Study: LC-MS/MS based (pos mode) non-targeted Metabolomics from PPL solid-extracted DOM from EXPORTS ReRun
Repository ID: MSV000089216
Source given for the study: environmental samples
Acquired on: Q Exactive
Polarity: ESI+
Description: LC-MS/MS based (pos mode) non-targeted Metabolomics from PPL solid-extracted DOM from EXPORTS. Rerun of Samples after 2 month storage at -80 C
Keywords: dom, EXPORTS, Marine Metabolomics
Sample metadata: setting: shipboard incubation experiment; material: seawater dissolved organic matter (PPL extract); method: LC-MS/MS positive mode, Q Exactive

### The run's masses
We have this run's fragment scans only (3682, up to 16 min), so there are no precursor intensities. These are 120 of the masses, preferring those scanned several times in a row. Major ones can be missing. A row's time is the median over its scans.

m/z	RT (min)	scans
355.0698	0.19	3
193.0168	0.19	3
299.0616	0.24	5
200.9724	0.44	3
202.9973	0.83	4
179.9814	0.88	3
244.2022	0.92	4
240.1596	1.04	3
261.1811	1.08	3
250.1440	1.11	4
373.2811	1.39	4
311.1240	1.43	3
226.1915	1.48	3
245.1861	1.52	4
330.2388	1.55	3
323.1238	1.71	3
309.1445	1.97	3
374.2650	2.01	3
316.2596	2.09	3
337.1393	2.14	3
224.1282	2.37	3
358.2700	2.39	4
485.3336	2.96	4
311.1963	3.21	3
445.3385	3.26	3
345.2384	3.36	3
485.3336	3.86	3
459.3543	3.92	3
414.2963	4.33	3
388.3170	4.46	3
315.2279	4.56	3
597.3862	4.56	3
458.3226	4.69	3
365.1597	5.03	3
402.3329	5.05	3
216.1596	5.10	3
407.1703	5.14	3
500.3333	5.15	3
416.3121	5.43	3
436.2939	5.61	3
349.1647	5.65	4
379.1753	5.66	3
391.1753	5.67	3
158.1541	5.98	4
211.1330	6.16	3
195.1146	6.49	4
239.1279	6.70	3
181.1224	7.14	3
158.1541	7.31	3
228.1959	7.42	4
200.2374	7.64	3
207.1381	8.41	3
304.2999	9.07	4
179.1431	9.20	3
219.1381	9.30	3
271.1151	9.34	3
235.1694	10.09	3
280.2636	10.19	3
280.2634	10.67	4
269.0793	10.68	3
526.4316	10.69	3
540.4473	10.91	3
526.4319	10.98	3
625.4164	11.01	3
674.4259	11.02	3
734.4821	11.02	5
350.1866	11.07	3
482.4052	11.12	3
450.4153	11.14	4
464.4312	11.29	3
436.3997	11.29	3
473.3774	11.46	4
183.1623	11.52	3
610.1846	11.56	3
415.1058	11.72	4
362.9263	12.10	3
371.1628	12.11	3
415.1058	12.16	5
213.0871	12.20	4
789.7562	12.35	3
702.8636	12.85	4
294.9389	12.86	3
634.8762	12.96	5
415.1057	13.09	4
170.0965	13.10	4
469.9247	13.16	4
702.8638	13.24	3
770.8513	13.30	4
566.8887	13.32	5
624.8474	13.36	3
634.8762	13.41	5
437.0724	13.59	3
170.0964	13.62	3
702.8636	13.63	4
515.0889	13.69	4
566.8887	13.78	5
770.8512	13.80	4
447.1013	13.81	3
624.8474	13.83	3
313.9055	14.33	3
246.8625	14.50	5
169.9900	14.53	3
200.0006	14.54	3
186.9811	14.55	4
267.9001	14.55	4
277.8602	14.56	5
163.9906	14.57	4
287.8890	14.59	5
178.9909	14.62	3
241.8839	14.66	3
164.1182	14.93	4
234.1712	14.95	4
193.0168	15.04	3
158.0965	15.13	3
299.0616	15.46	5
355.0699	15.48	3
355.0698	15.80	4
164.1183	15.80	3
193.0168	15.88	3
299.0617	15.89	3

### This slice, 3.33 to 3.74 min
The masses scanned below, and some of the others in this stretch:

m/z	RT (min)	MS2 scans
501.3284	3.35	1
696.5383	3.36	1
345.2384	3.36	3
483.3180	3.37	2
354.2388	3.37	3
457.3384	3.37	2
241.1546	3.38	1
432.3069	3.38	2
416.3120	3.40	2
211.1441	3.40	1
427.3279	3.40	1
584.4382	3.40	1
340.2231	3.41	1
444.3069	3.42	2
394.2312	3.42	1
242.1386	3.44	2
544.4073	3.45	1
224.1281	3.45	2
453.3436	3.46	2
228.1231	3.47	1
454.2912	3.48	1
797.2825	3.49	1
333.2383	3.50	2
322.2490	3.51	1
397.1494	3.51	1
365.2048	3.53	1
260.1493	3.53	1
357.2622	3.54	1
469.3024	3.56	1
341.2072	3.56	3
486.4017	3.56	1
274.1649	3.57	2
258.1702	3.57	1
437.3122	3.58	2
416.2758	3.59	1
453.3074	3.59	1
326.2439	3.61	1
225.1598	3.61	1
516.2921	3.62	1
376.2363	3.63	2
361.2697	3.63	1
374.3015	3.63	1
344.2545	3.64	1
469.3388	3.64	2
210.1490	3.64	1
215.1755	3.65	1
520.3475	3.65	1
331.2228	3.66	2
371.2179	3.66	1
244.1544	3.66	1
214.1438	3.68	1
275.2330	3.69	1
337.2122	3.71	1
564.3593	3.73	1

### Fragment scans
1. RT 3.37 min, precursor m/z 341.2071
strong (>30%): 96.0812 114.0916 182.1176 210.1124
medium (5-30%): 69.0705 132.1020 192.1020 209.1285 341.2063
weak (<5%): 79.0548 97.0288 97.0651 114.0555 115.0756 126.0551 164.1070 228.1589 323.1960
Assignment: Likely formula C17H28N2O5 ([M+H]+, ion C17H29N2O5+). Confidence 0.90.

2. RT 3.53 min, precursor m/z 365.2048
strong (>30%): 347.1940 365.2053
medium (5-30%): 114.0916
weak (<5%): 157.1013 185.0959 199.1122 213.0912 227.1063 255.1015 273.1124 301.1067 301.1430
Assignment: Ion formula probably C17H30N2NaO5+. Another ion of the same compound would help confirm this.

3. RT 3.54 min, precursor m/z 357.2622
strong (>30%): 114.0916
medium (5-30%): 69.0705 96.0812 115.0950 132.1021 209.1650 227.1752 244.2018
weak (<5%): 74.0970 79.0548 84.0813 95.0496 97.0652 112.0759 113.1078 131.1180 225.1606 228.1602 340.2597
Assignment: Low-mass fragments fit 132.1021 C6H14NO2+, 114.0916 C6H12NO+, 96.0812 C6H10N+, 69.0705 C5H9+.

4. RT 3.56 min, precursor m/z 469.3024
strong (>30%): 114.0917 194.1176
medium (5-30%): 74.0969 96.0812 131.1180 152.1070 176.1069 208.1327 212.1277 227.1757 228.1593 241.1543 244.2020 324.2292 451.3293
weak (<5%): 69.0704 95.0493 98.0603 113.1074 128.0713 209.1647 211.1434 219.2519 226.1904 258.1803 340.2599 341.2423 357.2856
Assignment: Low-mass fragments fit 131.1180 C6H15N2O+, 114.0917 C6H12NO+, 96.0812 C6H10N+, 74.0969 C4H12N+.

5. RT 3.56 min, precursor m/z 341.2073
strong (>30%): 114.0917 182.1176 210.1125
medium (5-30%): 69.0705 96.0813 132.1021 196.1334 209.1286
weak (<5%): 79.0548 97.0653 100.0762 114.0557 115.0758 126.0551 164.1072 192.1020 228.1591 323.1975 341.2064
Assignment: Likely formula C17H28N2O5 ([M+H]+, ion C17H29N2O5+). Confidence 0.91.

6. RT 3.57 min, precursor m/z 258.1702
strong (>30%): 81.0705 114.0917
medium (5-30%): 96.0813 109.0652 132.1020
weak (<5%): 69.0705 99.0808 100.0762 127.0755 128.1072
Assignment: Level 3: related to the [M+H]+ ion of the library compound, CCCCCCC(=O)NCCCCCC(=O)O, with +O -H2 (+13.9793 Da). Ion C13H24NO4+, neutral C13H23NO4. The formula is firmer than the structure.

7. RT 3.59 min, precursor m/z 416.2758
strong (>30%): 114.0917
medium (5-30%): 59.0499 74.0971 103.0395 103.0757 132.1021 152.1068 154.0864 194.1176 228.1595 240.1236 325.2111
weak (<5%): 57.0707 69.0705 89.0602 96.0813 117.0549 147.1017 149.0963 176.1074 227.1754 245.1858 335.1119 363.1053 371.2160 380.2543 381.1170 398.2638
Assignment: Assigned product ions: 194.1176 C11H16NO2+, 114.0917 C6H12NO+, 74.0971 C4H12N+. Formula only (level 4): C20H37N3O6, [M+H]+.

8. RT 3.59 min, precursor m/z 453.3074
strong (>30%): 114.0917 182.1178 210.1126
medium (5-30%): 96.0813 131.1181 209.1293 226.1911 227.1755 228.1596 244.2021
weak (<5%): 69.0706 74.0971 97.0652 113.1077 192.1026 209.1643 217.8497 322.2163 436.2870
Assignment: Ion formula probably C23H41N4O5+. Confidence 0.58.
Candidates for C23H40N4O5 [M+H]+, with the chance of each:
- CC1CC(=O)N(CCCCCC(=O)NCCCCCC(=O)NCCCCCC(N)=O)C1=O (in silico) (0.11)
- something else (0.89)

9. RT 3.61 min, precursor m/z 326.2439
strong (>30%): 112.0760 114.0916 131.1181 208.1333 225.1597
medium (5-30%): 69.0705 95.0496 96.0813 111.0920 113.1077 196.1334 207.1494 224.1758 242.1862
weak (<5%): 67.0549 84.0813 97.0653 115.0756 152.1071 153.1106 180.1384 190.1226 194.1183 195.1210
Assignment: Ion formula probably C17H32N3O3+. Confidence 0.79.

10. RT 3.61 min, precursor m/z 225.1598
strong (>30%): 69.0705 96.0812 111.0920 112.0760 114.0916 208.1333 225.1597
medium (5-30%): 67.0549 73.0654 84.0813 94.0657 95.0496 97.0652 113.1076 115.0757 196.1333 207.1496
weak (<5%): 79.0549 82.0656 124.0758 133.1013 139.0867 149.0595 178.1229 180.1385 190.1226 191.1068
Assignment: Ion formula C12H21N2O2+; adduct and structure open. Possibly formed in the source. Confidence 0.98.

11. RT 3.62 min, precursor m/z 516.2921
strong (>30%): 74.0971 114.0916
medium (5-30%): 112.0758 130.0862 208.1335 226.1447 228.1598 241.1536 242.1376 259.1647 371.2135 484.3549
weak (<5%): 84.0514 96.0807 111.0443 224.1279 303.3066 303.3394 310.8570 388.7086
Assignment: Low-mass fragments fit 130.0862 C6H12NO2+, 114.0916 C6H12NO+, 112.0758 C6H10NO+, 74.0971 C4H12N+.

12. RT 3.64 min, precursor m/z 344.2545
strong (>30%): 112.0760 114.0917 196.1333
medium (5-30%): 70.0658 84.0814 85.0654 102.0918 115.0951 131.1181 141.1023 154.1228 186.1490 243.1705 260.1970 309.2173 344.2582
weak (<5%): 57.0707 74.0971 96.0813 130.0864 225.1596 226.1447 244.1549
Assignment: Likely formula C17H33N3O4 ([M+H]+, ion C17H34N3O4+). Confidence 0.85.

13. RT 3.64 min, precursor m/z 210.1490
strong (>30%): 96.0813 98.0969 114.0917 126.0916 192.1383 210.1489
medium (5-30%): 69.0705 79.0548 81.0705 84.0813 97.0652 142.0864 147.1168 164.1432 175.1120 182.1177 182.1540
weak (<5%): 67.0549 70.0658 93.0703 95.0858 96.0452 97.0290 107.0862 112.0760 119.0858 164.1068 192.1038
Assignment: Ion formula C12H20NO2+; adduct and structure open. Confidence 1.00.

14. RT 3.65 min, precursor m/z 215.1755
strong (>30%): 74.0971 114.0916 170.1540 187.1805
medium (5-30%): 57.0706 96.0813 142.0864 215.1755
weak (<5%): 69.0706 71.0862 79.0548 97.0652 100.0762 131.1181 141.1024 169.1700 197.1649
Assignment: Likely formula C11H22N2O2 ([M+H]+, ion C11H23N2O2+). Confidence 0.99.

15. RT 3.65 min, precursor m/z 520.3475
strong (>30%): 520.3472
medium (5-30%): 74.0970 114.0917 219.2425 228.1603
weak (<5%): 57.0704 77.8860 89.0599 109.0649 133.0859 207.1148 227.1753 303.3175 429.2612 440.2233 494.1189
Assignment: Likely formula C25H47N5O5 ([M+Na]+, ion C25H47N5NaO5+). Another ion of the same compound would help confirm this. Confidence 0.80.

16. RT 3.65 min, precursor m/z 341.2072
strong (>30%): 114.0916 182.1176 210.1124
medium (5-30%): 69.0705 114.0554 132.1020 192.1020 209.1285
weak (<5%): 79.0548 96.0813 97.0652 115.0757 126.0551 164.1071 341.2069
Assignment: Likely formula C17H28N2O5 ([M+H]+, ion C17H29N2O5+). Confidence 0.91.

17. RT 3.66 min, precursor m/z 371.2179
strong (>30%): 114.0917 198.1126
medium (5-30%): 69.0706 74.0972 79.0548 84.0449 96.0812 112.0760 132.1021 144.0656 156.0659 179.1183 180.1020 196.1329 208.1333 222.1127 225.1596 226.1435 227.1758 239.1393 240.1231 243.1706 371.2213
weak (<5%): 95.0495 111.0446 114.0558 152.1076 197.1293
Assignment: Likely formula C18H30N2O6 ([M+H]+, ion C18H31N2O6+). Confidence 0.83.

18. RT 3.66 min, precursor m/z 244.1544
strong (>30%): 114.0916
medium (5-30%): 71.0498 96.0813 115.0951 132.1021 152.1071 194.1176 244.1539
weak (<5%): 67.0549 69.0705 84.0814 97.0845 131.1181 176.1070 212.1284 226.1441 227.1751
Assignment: Peaks explained: 194.1176 C11H16NO2+, 114.0916 C6H12NO+, 71.0498 C4H7O+. Ion formula C12H22NO4+; adduct and structure open. Confidence 1.00. Class: Fatty Acyls.

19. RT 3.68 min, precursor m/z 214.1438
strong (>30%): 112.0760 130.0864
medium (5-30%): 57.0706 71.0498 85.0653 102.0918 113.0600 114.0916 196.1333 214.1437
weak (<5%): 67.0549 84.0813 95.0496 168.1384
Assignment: Ion formula C11H20NO3+; adduct and structure open. Possibly formed in the source. Confidence 1.00.

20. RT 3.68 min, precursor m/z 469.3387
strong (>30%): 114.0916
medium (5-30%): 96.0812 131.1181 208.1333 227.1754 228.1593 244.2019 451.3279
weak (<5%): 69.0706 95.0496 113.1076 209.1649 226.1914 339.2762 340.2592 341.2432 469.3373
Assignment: Likely formula C24H44N4O5 ([M+H]+, ion C24H45N4O5+). Confidence 0.94. Class: Fatty Acyls.
Candidates for C24H44N4O5 [M+H]+, with the chance of each:
- CC(=O)CCCC(=O)NCCCCCC(=O)NCCCCCC(=O)NCCCCCC(N)=O (in silico) (0.12)
- something else (0.88)

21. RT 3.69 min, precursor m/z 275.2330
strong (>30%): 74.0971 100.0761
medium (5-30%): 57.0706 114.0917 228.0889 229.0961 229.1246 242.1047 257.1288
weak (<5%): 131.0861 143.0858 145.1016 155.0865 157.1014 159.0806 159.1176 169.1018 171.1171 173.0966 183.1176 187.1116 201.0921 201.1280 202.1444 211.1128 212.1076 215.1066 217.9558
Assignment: Ion formula probably C14H31N2O3+. Confidence 0.82.

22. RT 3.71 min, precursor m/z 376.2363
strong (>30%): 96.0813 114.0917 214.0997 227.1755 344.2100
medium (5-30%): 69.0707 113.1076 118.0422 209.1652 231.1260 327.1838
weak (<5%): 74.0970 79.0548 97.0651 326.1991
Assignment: Mass differences fit CH4O to 344.2100. Low-mass fragments fit 114.0917 C6H12NO+, 113.1076 C6H13N2+, 96.0813 C6H10N+.

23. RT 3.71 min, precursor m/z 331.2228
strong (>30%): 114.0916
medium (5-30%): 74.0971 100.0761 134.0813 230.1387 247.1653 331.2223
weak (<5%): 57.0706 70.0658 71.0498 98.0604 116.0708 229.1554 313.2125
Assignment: Fragments: 247.1653 C11H23N2O4+, 230.1387 C11H20NO4+, 134.0813 C5H12NO3+, 114.0916 C6H12NO+. Likely formula C16H30N2O5 ([M+H]+, ion C16H31N2O5+). Confidence 0.93.

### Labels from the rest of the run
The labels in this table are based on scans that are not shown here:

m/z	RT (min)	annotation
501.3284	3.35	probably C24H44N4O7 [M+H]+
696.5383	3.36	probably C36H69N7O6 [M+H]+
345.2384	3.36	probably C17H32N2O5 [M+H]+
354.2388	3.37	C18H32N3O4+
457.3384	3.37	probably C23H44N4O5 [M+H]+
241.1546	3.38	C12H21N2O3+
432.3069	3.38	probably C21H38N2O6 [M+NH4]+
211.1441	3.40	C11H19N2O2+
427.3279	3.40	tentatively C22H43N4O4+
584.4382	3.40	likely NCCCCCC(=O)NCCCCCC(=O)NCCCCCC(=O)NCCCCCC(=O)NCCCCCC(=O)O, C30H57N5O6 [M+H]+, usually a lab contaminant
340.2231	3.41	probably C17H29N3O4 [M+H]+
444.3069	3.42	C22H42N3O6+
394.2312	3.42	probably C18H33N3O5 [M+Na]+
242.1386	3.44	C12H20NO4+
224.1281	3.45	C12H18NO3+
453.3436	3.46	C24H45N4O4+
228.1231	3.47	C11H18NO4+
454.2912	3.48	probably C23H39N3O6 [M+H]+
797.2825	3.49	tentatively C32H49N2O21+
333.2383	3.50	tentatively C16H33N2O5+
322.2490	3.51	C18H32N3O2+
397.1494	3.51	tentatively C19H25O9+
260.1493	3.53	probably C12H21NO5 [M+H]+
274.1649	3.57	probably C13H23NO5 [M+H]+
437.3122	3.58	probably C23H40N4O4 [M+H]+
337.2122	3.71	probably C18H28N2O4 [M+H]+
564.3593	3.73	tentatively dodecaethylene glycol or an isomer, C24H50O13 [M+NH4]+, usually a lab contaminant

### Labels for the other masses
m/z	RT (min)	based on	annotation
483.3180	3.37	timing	probably [M+H-H2O]+ of the molecule that gives 501.3284 (C24H44N4O7)
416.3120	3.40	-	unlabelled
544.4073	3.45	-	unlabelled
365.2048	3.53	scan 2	tentatively C17H30N2NaO5+
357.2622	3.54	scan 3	unlabelled
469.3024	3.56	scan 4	unlabelled
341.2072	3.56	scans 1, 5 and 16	probably C17H28N2O5 [M+H]+
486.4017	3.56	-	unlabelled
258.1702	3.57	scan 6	probably C13H23NO4 [M+H]+
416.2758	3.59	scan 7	probably C20H37N3O6 [M+H]+
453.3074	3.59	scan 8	tentatively C23H41N4O5+
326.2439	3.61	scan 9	tentatively C17H32N3O3+
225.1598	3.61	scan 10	C12H21N2O2+
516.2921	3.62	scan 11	unlabelled
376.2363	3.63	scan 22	unlabelled
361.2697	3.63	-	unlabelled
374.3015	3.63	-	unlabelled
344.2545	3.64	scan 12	probably C17H33N3O4 [M+H]+
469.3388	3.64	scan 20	probably C24H44N4O5 [M+H]+
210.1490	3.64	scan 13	C12H20NO2+
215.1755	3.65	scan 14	probably C11H22N2O2 [M+H]+
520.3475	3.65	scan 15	probably C25H47N5O5 [M+Na]+
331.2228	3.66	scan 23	probably C16H30N2O5 [M+H]+
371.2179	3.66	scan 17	probably C18H30N2O6 [M+H]+
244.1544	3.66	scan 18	C12H22NO4+
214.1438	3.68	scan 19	C11H20NO3+
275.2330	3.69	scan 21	tentatively C14H31N2O3+

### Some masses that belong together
- At 3.35 min, 2 masses probably come from one molecule, C24H44N4O7: 501.3284 [M+H]+ and 483.3180 [M+H-H2O]+.